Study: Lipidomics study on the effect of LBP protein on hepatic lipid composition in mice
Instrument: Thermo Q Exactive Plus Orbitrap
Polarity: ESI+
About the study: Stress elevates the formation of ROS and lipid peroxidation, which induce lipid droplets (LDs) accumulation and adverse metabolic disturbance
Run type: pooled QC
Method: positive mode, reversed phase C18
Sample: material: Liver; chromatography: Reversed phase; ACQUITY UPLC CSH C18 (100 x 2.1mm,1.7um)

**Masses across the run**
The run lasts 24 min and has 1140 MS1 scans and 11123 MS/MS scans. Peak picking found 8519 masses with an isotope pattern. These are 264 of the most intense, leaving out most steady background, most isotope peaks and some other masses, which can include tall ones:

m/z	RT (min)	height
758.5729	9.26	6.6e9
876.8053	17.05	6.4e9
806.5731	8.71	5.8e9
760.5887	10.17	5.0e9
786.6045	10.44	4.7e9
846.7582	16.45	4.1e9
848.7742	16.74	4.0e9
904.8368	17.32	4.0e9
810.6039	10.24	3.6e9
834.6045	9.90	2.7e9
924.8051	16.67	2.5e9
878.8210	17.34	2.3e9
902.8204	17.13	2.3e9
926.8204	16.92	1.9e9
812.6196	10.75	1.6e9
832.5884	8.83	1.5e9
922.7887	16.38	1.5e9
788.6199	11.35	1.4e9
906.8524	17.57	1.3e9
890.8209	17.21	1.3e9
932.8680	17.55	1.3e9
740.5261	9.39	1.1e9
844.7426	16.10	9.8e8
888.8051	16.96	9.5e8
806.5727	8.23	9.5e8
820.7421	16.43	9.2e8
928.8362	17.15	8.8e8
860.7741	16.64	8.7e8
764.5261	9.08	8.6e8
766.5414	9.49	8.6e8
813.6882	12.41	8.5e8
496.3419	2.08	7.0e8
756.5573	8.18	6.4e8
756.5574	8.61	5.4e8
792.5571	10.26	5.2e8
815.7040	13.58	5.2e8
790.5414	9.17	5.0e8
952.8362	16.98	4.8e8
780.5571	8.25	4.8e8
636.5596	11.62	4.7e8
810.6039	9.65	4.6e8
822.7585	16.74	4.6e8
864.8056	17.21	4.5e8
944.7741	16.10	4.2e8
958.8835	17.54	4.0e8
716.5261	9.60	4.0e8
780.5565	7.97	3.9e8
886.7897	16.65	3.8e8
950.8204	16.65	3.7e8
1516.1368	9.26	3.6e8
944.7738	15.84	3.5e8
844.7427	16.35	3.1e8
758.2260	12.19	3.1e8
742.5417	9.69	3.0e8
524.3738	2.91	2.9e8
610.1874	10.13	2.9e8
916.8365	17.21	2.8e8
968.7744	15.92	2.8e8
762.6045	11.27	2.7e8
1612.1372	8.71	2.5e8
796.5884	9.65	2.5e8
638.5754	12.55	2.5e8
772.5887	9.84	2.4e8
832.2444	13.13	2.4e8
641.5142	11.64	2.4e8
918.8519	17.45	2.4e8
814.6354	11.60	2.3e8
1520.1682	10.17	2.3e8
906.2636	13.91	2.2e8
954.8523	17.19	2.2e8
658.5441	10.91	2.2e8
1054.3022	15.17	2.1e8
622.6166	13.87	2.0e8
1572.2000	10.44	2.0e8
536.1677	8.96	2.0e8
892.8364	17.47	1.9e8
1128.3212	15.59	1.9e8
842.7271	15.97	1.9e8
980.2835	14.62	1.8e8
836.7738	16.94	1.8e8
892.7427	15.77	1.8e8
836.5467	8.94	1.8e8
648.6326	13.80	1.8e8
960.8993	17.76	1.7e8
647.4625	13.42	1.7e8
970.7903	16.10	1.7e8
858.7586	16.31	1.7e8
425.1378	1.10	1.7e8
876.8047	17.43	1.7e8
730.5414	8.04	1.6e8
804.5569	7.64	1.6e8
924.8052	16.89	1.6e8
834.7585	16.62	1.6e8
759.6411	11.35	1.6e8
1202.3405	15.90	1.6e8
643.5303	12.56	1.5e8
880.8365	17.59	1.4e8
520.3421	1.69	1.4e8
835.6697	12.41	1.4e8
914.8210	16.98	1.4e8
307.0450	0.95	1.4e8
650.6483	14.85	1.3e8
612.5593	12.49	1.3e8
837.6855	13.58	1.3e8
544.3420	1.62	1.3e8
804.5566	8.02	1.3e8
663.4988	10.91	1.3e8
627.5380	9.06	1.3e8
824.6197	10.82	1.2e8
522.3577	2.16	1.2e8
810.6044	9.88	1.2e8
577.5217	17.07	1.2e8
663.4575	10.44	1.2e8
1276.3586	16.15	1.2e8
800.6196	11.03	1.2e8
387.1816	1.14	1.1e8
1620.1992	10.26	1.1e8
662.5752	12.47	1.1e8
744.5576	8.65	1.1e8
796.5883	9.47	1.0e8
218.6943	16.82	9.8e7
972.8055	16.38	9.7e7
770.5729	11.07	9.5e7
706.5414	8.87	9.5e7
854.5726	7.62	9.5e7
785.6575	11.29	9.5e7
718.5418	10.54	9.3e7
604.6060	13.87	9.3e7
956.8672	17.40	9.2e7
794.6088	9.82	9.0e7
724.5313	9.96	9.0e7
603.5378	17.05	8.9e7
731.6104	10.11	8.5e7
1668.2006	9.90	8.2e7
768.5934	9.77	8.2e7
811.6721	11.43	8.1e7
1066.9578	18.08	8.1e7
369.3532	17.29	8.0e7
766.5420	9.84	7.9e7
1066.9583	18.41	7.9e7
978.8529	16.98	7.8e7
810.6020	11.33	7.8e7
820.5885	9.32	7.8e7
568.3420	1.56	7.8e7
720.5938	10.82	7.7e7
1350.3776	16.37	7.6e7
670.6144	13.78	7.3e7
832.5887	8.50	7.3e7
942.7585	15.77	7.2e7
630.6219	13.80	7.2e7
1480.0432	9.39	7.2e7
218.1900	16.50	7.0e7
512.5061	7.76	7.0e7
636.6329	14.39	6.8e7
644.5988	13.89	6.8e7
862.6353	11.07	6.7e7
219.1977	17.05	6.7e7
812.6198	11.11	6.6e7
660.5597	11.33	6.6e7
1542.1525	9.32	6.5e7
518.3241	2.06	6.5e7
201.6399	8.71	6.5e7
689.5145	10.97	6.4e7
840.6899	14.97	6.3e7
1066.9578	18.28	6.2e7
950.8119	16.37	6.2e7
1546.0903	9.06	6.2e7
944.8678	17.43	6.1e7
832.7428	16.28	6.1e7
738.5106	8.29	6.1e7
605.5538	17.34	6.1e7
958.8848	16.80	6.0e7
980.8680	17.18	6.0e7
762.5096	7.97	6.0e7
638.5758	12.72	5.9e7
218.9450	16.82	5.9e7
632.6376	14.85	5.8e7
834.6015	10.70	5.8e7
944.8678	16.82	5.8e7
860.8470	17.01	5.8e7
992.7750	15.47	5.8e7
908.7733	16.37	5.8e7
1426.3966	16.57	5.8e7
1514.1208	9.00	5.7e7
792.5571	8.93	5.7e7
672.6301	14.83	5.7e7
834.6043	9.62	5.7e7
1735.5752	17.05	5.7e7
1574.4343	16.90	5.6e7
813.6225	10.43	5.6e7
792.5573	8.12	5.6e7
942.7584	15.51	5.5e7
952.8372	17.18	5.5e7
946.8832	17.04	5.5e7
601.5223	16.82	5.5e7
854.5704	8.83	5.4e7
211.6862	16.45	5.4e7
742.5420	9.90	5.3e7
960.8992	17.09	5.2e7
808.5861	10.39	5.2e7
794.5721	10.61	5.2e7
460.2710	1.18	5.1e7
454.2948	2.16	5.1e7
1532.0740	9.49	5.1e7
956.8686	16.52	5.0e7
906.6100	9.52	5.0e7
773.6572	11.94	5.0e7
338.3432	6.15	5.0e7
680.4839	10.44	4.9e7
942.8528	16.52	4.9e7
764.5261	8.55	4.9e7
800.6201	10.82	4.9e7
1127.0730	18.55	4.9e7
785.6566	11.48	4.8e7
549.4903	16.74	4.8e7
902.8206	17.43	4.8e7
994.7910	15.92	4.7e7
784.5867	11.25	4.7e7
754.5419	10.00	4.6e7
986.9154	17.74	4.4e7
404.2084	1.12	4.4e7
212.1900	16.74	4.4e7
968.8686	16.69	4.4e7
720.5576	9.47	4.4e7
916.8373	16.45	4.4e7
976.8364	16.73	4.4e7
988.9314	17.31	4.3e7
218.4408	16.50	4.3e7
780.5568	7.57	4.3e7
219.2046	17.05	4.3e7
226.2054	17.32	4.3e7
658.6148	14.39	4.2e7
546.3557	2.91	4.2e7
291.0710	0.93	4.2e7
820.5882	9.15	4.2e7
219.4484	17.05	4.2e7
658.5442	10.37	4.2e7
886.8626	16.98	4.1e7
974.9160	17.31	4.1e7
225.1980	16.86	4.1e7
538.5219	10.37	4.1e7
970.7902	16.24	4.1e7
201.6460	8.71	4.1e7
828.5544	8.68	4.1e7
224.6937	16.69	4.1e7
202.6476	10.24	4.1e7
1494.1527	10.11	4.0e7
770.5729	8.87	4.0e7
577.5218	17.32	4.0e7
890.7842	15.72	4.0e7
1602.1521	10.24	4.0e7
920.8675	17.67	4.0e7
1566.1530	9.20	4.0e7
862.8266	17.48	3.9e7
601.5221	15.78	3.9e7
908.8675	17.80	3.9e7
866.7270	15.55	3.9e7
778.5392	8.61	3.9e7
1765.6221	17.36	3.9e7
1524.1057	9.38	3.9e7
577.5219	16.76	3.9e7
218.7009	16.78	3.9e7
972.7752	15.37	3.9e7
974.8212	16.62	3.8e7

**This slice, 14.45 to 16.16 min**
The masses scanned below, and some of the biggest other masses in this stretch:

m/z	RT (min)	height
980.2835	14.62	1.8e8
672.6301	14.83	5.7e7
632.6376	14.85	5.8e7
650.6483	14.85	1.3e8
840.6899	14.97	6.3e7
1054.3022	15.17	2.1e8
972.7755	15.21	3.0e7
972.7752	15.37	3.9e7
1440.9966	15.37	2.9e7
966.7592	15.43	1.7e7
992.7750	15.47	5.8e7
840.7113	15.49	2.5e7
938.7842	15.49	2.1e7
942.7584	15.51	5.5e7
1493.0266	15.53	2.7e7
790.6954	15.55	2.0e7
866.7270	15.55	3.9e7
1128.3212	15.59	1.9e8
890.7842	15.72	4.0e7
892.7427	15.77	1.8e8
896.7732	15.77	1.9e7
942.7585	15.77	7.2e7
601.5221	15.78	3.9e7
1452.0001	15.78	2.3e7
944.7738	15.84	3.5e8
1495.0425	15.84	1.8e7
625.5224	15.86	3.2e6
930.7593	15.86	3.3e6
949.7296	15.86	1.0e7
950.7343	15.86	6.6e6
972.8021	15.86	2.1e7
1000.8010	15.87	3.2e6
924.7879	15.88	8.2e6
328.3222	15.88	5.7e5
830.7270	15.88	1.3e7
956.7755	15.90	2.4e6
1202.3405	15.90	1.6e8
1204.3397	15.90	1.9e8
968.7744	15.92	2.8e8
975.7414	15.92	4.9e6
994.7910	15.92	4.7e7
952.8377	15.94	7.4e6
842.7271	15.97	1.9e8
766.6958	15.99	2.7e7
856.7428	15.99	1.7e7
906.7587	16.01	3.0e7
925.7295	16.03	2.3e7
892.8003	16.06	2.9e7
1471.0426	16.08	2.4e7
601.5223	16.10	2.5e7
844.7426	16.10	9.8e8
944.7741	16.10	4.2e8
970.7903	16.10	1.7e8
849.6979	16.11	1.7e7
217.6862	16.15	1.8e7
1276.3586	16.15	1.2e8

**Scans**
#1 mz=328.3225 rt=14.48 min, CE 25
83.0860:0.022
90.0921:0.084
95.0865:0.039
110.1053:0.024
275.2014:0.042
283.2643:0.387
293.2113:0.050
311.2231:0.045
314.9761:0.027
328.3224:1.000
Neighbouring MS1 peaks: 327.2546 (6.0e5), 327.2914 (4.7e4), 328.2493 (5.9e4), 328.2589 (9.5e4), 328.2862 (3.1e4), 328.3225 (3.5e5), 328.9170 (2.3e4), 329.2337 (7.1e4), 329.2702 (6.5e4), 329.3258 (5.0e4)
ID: Ion formula C20H42NO2+; adduct and structure open.

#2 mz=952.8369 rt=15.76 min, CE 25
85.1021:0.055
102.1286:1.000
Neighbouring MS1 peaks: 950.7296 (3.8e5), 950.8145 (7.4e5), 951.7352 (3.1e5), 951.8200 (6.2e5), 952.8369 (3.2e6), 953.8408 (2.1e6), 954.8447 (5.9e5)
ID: Best ion formula, uncertain: C61H110NO6+.
Annotated peaks: 85.1021 C6H13+

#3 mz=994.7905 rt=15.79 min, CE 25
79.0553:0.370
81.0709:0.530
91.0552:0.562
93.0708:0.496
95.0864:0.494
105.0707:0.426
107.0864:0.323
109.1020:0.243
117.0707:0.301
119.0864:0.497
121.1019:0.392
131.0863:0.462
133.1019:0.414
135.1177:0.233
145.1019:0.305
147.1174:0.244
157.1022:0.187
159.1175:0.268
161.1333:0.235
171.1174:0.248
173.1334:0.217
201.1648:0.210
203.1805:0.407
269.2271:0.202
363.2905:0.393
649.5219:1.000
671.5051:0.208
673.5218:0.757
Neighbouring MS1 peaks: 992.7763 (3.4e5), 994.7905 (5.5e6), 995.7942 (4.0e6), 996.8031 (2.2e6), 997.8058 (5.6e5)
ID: Ion formula C65H104NO6+; adduct and structure open. Class: Glycerolipids.
Annotated peaks: 79.0553 C6H7+; 81.0709 C6H9+; 91.0552 C7H7+; 93.0708 C7H9+; 95.0864 C7H11+; 105.0707 C8H9+; 107.0864 C8H11+; 109.1020 C8H13+; 117.0707 C9H9+; 119.0864 C9H11+; 121.1019 C9H13+; 131.0863 C10H11+; 133.1019 C10H13+; 135.1177 C10H15+; 145.1019 C11H13+; 147.1174 C11H15+; 157.1022 C12H13+; 159.1175 C12H15+; 161.1333 C12H17+; 171.1174 C13H15+; 173.1334 C13H17+; 201.1648 C15H21+; 203.1805 C15H23+; 649.5219 C43H69O4+

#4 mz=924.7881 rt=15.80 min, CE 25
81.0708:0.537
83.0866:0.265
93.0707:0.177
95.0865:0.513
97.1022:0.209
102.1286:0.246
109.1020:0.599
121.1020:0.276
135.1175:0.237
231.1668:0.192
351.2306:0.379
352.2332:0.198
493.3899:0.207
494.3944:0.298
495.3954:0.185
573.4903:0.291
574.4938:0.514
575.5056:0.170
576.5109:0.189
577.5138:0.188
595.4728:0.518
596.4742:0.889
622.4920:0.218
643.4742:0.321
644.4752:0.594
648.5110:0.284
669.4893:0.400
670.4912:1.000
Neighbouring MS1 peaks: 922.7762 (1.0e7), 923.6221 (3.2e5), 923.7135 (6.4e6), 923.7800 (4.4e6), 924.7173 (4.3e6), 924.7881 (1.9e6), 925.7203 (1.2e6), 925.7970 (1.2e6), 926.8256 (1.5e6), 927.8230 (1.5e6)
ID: Best ion formula, uncertain: C59H104NO6+. What was isolated is the M+2 isotope of that ion. The spectrum may be mixed.

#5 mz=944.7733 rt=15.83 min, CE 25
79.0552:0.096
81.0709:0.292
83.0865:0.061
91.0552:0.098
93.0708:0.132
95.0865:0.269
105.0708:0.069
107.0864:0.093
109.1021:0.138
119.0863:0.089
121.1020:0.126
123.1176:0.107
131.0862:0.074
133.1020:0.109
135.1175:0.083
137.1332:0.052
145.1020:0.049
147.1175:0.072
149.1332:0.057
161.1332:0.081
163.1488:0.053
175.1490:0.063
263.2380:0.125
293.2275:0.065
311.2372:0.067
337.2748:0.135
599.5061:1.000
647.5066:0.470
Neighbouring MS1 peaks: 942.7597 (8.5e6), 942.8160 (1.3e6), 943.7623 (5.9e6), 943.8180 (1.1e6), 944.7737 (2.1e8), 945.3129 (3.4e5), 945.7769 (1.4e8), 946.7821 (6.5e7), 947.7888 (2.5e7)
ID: [M+NH4]+ of TG 58:10, C61H98O6 (rule-based lipid annotation). Sum composition; the individual chains are not resolved.
Annotated peaks: 79.0552 C6H7+; 81.0709 C6H9+; 83.0865 C6H11+; 91.0552 C7H7+; 93.0708 C7H9+; 95.0865 C7H11+; 105.0708 C8H9+; 107.0864 C8H11+; 109.1021 C8H13+; 119.0863 C9H11+; 121.1020 C9H13+; 123.1176 C9H15+; 131.0862 C10H11+; 133.1020 C10H13+; 135.1175 C10H15+; 137.1332 C10H17+; 145.1020 C11H13+; 147.1175 C11H15+; 149.1332 C11H17+; 161.1332 C12H17+; 163.1488 C12H19+; 175.1490 C13H19+; 599.5061 C39H67O4+; 647.5066 C43H67O4+

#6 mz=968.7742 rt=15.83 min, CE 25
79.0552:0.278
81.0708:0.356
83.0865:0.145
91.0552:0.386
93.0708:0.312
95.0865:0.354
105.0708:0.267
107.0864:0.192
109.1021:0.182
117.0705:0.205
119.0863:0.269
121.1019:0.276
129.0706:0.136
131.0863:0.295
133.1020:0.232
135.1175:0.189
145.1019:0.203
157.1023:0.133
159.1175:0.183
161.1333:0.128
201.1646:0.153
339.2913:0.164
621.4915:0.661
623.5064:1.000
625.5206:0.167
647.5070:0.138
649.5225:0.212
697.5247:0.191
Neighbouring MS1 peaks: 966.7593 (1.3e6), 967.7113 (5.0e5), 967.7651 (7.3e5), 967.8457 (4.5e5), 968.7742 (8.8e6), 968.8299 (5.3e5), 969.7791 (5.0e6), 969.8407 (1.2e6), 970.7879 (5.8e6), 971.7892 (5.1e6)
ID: Lipid: TG 60:12 (C63H98O6, [M+NH4]+). Sum composition; the individual chains are not resolved.
Annotated peaks: 79.0552 C6H7+; 81.0708 C6H9+; 83.0865 C6H11+; 91.0552 C7H7+; 93.0708 C7H9+; 95.0865 C7H11+; 105.0708 C8H9+; 107.0864 C8H11+; 109.1021 C8H13+; 117.0705 C9H9+; 119.0863 C9H11+; 121.1019 C9H13+; 129.0706 C10H9+; 131.0863 C10H11+; 133.1020 C10H13+; 135.1175 C10H15+; 145.1019 C11H13+; 157.1023 C12H13+; 159.1175 C12H15+; 161.1333 C12H17+; 201.1646 C15H21+; 339.2913 C21H39O3+; 621.4915 C41H65O4+; 623.5064 C41H67O4+; 647.5070 C43H67O4+; 649.5225 C43H69O4+; 697.5247 C47H69O4+

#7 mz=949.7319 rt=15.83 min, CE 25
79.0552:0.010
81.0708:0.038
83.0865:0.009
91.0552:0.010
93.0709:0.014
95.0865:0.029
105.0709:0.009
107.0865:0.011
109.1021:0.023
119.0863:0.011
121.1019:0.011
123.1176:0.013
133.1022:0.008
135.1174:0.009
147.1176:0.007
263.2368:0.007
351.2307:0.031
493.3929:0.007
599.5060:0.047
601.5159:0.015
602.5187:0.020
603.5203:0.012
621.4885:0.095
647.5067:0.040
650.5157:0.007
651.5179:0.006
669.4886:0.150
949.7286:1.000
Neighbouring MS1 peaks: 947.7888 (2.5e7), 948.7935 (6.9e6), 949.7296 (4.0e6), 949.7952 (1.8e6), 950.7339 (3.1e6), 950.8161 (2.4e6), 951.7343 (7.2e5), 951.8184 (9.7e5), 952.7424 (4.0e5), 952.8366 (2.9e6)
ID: Appears at about the same time as scan 5, and together they fit one molecule, C61H98O6, as [M+NH4]+ there and [M+Na]+ here. So this ion is probably C61H98NaO6+.
Annotated peaks: 79.0552 C6H7+; 81.0708 C6H9+; 83.0865 C6H11+; 91.0552 C7H7+; 93.0709 C7H9+; 95.0865 C7H11+; 105.0709 C8H9+; 107.0865 C8H11+; 109.1021 C8H13+; 119.0863 C9H11+; 121.1019 C9H13+; 123.1176 C9H15+; 133.1022 C10H13+; 135.1174 C10H15+; 147.1176 C11H15+; 263.2368 C16H32NaO+; 493.3929 C30H53O5+; 603.5203 C42H67O2+; 621.4885 C39H66NaO4+; 669.4886 C43H66NaO4+; 949.7286 precursor

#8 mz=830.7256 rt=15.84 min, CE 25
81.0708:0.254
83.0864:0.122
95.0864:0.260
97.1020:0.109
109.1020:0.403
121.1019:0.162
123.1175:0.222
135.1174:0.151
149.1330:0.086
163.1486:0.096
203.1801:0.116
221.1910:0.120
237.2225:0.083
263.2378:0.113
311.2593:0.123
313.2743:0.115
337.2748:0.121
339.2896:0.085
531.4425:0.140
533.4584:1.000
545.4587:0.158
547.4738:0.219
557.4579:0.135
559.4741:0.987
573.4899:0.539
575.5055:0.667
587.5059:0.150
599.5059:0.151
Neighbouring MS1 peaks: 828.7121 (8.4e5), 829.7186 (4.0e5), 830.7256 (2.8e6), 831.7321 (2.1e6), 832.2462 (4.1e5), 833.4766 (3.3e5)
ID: Lipid: TG 49:4 (C52H92O6, [M+NH4]+).
Annotated peaks: 81.0708 C6H9+; 83.0864 C6H11+; 95.0864 C7H11+; 97.1020 C7H13+; 109.1020 C8H13+; 121.1019 C9H13+; 123.1175 C9H15+; 135.1174 C10H15+; 149.1330 C11H17+; 163.1486 C12H19+; 221.1910 C15H25O+; 237.2225 C16H29O+

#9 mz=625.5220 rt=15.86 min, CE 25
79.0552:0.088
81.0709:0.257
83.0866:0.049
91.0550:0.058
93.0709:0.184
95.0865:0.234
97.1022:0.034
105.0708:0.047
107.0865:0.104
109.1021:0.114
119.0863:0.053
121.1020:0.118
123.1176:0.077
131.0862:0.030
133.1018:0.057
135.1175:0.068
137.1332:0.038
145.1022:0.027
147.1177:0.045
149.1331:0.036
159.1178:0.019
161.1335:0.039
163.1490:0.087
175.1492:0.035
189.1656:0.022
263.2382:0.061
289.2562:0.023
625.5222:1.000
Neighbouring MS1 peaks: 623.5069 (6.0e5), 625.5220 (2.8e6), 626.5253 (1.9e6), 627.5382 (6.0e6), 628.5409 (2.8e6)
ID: Ion formula C41H69O4+; adduct and structure open. Class: Glycerolipids.
Annotated peaks: 79.0552 C6H7+; 81.0709 C6H9+; 83.0866 C6H11+; 91.0550 C7H7+; 93.0709 C7H9+; 95.0865 C7H11+; 97.1022 C7H13+; 105.0708 C8H9+; 107.0865 C8H11+; 109.1021 C8H13+; 119.0863 C9H11+; 121.1020 C9H13+; 123.1176 C9H15+; 131.0862 C10H11+; 133.1018 C10H13+; 135.1175 C10H15+; 137.1332 C10H17+; 145.1022 C11H13+; 147.1177 C11H15+; 149.1331 C11H17+; 159.1178 C12H15+; 161.1335 C12H17+; 163.1490 C12H19+; 175.1492 C13H19+; 189.1656 C14H21+; 263.2382 C18H31O+; 289.2562 C20H33O+; 625.5222 precursor

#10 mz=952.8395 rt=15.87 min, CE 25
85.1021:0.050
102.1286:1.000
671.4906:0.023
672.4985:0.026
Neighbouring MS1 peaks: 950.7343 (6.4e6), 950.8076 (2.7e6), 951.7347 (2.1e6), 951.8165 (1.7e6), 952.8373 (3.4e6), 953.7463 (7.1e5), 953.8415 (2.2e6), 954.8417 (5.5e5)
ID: Ion formula C61H110NO6+; adduct and structure open.
Annotated peaks: 85.1021 C6H13+

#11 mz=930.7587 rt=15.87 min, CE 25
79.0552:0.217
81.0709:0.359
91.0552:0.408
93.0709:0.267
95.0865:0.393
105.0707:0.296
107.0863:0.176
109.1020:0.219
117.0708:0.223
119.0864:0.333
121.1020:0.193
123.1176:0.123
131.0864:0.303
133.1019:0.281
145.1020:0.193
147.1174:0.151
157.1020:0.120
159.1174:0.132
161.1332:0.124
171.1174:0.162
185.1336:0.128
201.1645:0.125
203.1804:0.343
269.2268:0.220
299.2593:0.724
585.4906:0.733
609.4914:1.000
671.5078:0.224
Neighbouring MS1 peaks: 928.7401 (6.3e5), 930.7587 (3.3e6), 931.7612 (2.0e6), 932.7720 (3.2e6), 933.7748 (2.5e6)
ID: Level 3: TG 57:10 | C60H96O6 | [M+NH4]+.
Annotated peaks: 79.0552 C6H7+; 81.0709 C6H9+; 91.0552 C7H7+; 93.0709 C7H9+; 95.0865 C7H11+; 105.0707 C8H9+; 107.0863 C8H11+; 109.1020 C8H13+; 117.0708 C9H9+; 119.0864 C9H11+; 121.1020 C9H13+; 123.1176 C9H15+; 131.0864 C10H11+; 133.1019 C10H13+; 145.1020 C11H13+; 147.1174 C11H15+; 157.1020 C12H13+; 159.1174 C12H15+; 161.1332 C12H17+; 171.1174 C13H15+; 185.1336 C14H17+; 203.1804 C15H23+; 585.4906 C38H65O4+; 609.4914 C40H65O4+; 671.5078 C45H67O4+

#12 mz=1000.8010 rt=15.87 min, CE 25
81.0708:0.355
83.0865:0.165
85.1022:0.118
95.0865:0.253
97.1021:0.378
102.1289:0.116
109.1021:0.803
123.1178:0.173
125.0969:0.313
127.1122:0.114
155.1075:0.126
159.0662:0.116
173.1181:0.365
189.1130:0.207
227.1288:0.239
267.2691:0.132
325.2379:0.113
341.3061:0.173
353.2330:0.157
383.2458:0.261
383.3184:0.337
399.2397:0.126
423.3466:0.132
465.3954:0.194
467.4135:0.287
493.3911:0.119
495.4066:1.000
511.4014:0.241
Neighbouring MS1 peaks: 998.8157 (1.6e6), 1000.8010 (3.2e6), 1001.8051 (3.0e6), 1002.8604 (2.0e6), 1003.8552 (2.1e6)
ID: Low-mass fragments fit 125.0969 C8H13O+, 123.1178 C9H15+, 109.1021 C8H13+, 102.1289 C6H16N+, 97.1021 C7H13+, 95.0865 C7H11+, 85.1022 C6H13+, 83.0865 C6H11+, 81.0708 C6H9+. No formula scored well. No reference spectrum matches.

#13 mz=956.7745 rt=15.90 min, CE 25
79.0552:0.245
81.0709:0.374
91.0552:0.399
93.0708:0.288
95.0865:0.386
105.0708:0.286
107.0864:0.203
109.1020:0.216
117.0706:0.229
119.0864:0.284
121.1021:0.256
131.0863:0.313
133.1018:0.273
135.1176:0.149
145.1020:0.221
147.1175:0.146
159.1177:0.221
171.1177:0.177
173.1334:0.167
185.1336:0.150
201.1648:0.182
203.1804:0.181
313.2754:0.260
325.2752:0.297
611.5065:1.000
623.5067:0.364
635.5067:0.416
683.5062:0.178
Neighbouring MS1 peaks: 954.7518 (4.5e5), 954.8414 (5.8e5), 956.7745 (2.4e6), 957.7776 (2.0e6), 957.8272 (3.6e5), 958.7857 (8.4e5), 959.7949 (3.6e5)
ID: Ion formula C62H102NO6+; adduct and structure open. Class: Glycerolipids.
Annotated peaks: 79.0552 C6H7+; 81.0709 C6H9+; 91.0552 C7H7+; 93.0708 C7H9+; 95.0865 C7H11+; 105.0708 C8H9+; 107.0864 C8H11+; 109.1020 C8H13+; 117.0706 C9H9+; 119.0864 C9H11+; 121.1021 C9H13+; 131.0863 C10H11+; 133.1018 C10H13+; 135.1176 C10H15+; 145.1020 C11H13+; 147.1175 C11H15+; 159.1177 C12H15+; 171.1177 C13H15+; 173.1334 C13H17+; 185.1336 C14H17+; 201.1648 C15H21+; 203.1804 C15H23+; 313.2754 C19H37O3+; 325.2752 C20H37O3+; 611.5065 C40H67O4+; 623.5067 C41H67O4+; 635.5067 C42H67O4+

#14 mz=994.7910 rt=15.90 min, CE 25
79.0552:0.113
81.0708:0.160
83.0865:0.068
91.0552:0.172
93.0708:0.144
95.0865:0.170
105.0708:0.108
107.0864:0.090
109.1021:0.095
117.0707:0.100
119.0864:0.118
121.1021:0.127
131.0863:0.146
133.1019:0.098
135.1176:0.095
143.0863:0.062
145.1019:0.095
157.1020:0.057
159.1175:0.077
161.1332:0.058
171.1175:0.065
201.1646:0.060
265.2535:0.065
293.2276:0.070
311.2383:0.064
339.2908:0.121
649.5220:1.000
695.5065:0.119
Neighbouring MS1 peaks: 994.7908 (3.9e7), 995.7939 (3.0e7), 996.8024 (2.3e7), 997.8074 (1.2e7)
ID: [M+NH4]+ of TG 62:13, C65H100O6 (rule-based lipid annotation).
Annotated peaks: 79.0552 C6H7+; 81.0708 C6H9+; 83.0865 C6H11+; 91.0552 C7H7+; 93.0708 C7H9+; 95.0865 C7H11+; 105.0708 C8H9+; 107.0864 C8H11+; 109.1021 C8H13+; 117.0707 C9H9+; 119.0864 C9H11+; 121.1021 C9H13+; 131.0863 C10H11+; 133.1019 C10H13+; 135.1176 C10H15+; 143.0863 C11H11+; 145.1019 C11H13+; 157.1020 C12H13+; 159.1175 C12H15+; 161.1332 C12H17+; 171.1175 C13H15+; 201.1646 C15H21+; 649.5220 C43H69O4+; 695.5065 C47H67O4+

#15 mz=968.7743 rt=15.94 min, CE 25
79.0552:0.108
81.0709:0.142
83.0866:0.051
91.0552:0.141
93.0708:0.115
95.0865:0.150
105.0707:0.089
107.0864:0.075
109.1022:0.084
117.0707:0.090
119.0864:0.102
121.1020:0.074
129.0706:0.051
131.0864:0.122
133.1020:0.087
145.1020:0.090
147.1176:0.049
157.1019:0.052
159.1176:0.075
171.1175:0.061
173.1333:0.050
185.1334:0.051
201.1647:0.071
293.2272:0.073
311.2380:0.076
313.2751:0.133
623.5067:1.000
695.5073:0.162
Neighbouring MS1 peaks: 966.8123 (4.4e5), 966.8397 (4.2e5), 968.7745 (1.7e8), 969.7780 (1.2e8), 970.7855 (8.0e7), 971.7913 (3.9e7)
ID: Lipid: TG 60:12 (C63H98O6, [M+NH4]+). Only the total of carbons and double bonds is known.
Annotated peaks: 79.0552 C6H7+; 81.0709 C6H9+; 83.0866 C6H11+; 91.0552 C7H7+; 93.0708 C7H9+; 95.0865 C7H11+; 105.0707 C8H9+; 107.0864 C8H11+; 109.1022 C8H13+; 117.0707 C9H9+; 119.0864 C9H11+; 121.1020 C9H13+; 129.0706 C10H9+; 131.0864 C10H11+; 133.1020 C10H13+; 145.1020 C11H13+; 147.1176 C11H15+; 157.1019 C12H13+; 159.1176 C12H15+; 171.1175 C13H15+; 173.1333 C13H17+; 185.1334 C14H17+; 201.1647 C15H21+; 313.2751 C19H37O3+; 623.5067 C41H67O4+; 695.5073 C47H67O4+

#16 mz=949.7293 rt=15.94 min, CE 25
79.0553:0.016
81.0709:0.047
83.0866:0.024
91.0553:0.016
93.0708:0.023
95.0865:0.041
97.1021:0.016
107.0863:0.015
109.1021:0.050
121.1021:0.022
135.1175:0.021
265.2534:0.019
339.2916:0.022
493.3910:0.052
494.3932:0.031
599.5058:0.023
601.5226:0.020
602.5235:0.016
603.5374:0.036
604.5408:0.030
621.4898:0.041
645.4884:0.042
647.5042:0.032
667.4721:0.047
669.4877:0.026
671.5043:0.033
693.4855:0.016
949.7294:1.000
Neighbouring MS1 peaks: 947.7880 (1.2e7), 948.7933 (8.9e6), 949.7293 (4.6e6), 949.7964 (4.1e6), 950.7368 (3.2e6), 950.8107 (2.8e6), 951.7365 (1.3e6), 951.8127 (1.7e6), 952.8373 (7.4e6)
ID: Elutes with scan 5, and the two masses fit one molecule, C61H98O6, as [M+NH4]+ there and [M+Na]+ here. So this ion is probably C61H98NaO6+.
Annotated peaks: 79.0553 C6H7+; 81.0709 C6H9+; 83.0866 C6H11+; 91.0553 C7H7+; 93.0708 C7H9+; 95.0865 C7H11+; 97.1021 C7H13+; 107.0863 C8H11+; 109.1021 C8H13+; 121.1021 C9H13+; 135.1175 C10H15+; 265.2534 C16H34NaO+; 339.2916 C21H39O3+; 599.5058 C37H68NaO4+; 621.4898 C39H66NaO4+; 645.4884 C41H66NaO4+; 647.5042 C41H68NaO4+; 671.5043 C43H68NaO4+; 949.7294 precursor

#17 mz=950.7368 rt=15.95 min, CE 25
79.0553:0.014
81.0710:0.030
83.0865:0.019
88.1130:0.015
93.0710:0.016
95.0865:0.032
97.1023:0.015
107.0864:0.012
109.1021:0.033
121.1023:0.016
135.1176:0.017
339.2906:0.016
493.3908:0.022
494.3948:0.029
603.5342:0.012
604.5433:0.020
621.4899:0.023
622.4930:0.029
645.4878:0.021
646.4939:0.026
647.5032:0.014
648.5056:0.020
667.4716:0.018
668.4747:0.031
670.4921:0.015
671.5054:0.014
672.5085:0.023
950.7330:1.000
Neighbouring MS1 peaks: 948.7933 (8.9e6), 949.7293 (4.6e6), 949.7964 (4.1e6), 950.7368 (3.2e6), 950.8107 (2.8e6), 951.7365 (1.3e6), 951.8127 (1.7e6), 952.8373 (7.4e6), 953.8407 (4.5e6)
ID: Best ion formula, uncertain: C61H98NaO6+.

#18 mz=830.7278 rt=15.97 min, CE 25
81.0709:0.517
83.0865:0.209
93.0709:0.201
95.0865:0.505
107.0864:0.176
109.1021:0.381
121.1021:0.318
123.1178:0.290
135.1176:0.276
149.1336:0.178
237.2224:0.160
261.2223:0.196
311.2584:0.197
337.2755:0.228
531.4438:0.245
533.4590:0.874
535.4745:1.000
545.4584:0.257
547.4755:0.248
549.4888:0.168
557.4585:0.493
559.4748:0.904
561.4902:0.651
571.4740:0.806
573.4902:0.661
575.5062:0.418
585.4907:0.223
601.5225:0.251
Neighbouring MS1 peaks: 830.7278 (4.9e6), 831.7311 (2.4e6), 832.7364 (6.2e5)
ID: Lipid: TG 49:4 (C52H92O6, [M+NH4]+).
Annotated peaks: 81.0709 C6H9+; 83.0865 C6H11+; 93.0709 C7H9+; 95.0865 C7H11+; 107.0864 C8H11+; 109.1021 C8H13+; 121.1021 C9H13+; 123.1178 C9H15+; 135.1176 C10H15+; 149.1336 C11H17+; 237.2224 C16H29O+; 337.2755 C21H37O3+; 531.4438 C34H59O4+; 533.4590 C34H61O4+; 535.4745 C34H63O4+; 547.4755 C35H63O4+; 559.4748 C36H63O4+; 561.4902 C36H65O4+; 575.5062 C37H67O4+; 585.4907 C38H65O4+; 601.5225 C39H69O4+

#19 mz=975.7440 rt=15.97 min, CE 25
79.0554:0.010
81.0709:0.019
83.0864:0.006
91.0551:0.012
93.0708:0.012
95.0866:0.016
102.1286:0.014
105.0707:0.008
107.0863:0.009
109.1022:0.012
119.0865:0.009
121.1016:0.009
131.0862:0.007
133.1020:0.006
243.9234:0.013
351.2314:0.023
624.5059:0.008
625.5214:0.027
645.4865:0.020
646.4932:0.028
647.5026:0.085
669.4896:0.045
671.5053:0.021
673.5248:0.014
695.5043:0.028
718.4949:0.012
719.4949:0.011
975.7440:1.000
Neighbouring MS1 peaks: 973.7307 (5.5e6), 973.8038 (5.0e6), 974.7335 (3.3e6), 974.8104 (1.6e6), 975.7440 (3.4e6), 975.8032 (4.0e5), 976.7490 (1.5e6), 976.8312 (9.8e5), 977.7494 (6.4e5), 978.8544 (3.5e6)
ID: Ion formula C63H100NaO6+; adduct and structure open. Class: Glycerolipids. This scan alone may not settle the call.
Annotated peaks: 79.0554 C6H7+; 81.0709 C6H9+; 83.0864 C6H11+; 91.0551 C7H7+; 93.0708 C7H9+; 95.0866 C7H11+; 105.0707 C8H9+; 107.0863 C8H11+; 109.1022 C8H13+; 119.0865 C9H11+; 121.1016 C9H13+; 131.0862 C10H11+; 133.1020 C10H13+; 351.2314 C22H32NaO2+; 625.5214 C39H70NaO4+; 669.4896 C43H66NaO4+; 671.5053 C43H68NaO4+; 695.5043 C45H68NaO4+; 975.7440 precursor

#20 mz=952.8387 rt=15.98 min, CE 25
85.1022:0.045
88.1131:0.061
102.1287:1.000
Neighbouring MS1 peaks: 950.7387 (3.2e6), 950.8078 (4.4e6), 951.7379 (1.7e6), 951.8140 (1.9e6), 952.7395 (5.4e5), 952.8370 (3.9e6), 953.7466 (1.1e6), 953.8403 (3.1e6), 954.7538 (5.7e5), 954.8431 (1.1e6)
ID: Best ion formula, uncertain: C61H110NO6+.
Annotated peaks: 85.1022 C6H13+

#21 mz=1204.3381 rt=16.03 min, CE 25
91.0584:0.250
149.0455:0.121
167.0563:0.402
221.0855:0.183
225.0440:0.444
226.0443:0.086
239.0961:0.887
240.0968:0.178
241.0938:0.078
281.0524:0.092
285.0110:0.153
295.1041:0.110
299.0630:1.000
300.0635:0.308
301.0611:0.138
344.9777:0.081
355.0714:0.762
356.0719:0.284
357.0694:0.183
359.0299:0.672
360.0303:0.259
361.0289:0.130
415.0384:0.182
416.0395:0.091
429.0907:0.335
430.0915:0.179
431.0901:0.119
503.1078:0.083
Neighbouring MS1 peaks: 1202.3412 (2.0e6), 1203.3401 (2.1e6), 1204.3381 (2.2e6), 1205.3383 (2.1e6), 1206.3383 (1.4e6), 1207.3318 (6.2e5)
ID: Reads as siloxane background ion.

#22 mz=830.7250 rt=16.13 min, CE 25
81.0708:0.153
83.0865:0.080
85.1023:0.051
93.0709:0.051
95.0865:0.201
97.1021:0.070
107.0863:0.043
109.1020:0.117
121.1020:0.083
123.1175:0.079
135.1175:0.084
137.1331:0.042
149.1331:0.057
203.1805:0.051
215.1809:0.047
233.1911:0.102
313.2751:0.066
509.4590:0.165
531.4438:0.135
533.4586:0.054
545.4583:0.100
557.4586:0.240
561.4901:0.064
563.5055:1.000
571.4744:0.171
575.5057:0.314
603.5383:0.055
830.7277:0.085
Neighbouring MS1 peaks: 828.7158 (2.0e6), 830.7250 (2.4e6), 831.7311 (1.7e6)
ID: Level 3: TG 49:4 | C52H92O6 | [M+NH4]+.
Annotated peaks: 81.0708 C6H9+; 83.0865 C6H11+; 85.1023 C6H13+; 93.0709 C7H9+; 95.0865 C7H11+; 97.1021 C7H13+; 107.0863 C8H11+; 109.1020 C8H13+; 121.1020 C9H13+; 123.1175 C9H15+; 135.1175 C10H15+; 137.1331 C10H17+; 149.1331 C11H17+; 203.1805 C15H23+; 215.1809 C16H23+; 233.1911 C16H25O+; 313.2751 C19H37O3+; 509.4590 C32H61O4+; 531.4438 C34H59O4+; 603.5383 C39H71O4+; 830.7277 precursor

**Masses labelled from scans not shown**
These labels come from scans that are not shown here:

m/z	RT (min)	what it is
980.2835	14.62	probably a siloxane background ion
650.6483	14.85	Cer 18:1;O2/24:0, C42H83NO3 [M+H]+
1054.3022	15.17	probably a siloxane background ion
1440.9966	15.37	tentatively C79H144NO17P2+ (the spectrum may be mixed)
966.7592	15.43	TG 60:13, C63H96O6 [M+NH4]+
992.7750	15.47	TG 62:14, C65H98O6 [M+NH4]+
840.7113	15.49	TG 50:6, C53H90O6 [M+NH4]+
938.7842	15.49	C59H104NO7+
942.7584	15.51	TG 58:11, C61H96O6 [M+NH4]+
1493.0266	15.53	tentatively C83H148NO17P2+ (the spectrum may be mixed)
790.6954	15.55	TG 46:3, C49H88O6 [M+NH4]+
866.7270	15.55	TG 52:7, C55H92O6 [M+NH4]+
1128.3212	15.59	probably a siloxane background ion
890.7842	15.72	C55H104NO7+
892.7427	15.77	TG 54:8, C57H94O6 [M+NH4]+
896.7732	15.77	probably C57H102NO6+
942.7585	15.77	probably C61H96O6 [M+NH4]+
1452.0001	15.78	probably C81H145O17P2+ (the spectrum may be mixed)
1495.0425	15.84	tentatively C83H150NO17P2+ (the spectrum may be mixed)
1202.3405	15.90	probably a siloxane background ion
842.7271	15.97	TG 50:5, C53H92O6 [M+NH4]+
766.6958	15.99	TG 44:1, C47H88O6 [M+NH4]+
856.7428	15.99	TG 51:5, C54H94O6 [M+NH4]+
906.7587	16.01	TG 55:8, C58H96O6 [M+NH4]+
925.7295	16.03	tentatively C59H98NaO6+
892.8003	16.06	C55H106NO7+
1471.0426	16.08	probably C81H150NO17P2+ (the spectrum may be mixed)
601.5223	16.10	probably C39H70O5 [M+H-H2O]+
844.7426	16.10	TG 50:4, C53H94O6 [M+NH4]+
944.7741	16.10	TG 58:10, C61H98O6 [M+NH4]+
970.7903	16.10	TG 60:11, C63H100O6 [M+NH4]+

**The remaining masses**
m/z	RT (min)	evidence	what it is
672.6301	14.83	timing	probably [M+Na]+ of the molecule that gives 650.6483 (Cer 18:1;O2/24:0)
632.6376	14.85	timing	probably [M+H-H2O]+ of the molecule that gives 650.6483 (Cer 18:1;O2/24:0)
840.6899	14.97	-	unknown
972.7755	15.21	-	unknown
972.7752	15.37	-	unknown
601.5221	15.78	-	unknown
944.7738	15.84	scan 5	TG 58:10, C61H98O6 [M+NH4]+
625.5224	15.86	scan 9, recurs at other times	C41H69O4+ (perhaps background, or a peak's tail)
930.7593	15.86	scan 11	TG 57:10, C60H96O6 [M+NH4]+
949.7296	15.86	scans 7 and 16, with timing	probably [M+Na]+ of the molecule that gives 944.7738 (TG 58:10)
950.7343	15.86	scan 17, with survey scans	probably an isotope peak of 949.7296
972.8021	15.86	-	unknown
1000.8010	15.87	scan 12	unknown
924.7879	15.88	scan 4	perhaps an isotope peak of C59H104NO6+
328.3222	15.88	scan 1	probably C20H42NO2+
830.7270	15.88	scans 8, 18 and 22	TG 49:4, C52H92O6 [M+NH4]+
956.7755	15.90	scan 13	C62H102NO6+
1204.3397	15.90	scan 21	probably a siloxane background ion
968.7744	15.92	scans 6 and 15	TG 60:12, C63H98O6 [M+NH4]+
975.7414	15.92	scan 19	probably C63H100NaO6+
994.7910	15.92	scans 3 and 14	TG 62:13, C65H100O6 [M+NH4]+
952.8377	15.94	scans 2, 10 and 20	tentatively C61H110NO6+
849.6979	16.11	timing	probably [M+Na]+ of the molecule that gives 844.7426 (TG 50:4)
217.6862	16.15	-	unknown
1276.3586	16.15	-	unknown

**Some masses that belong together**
- At 14.85 min, 3 masses probably come from one molecule, Cer 18:1;O2/24:0 (C42H83NO3): 650.6483 [M+H]+, 672.6301 [M+Na]+ and 632.6376 [M+H-H2O]+.
- At 15.84 min, 2 masses probably come from one molecule, TG 58:10 (C61H98O6): 944.7738 [M+NH4]+ and 949.7296 [M+Na]+.
- At 16.10 min, 2 masses probably come from one molecule, TG 50:4 (C53H94O6): 844.7426 [M+NH4]+ and 849.6979 [M+Na]+.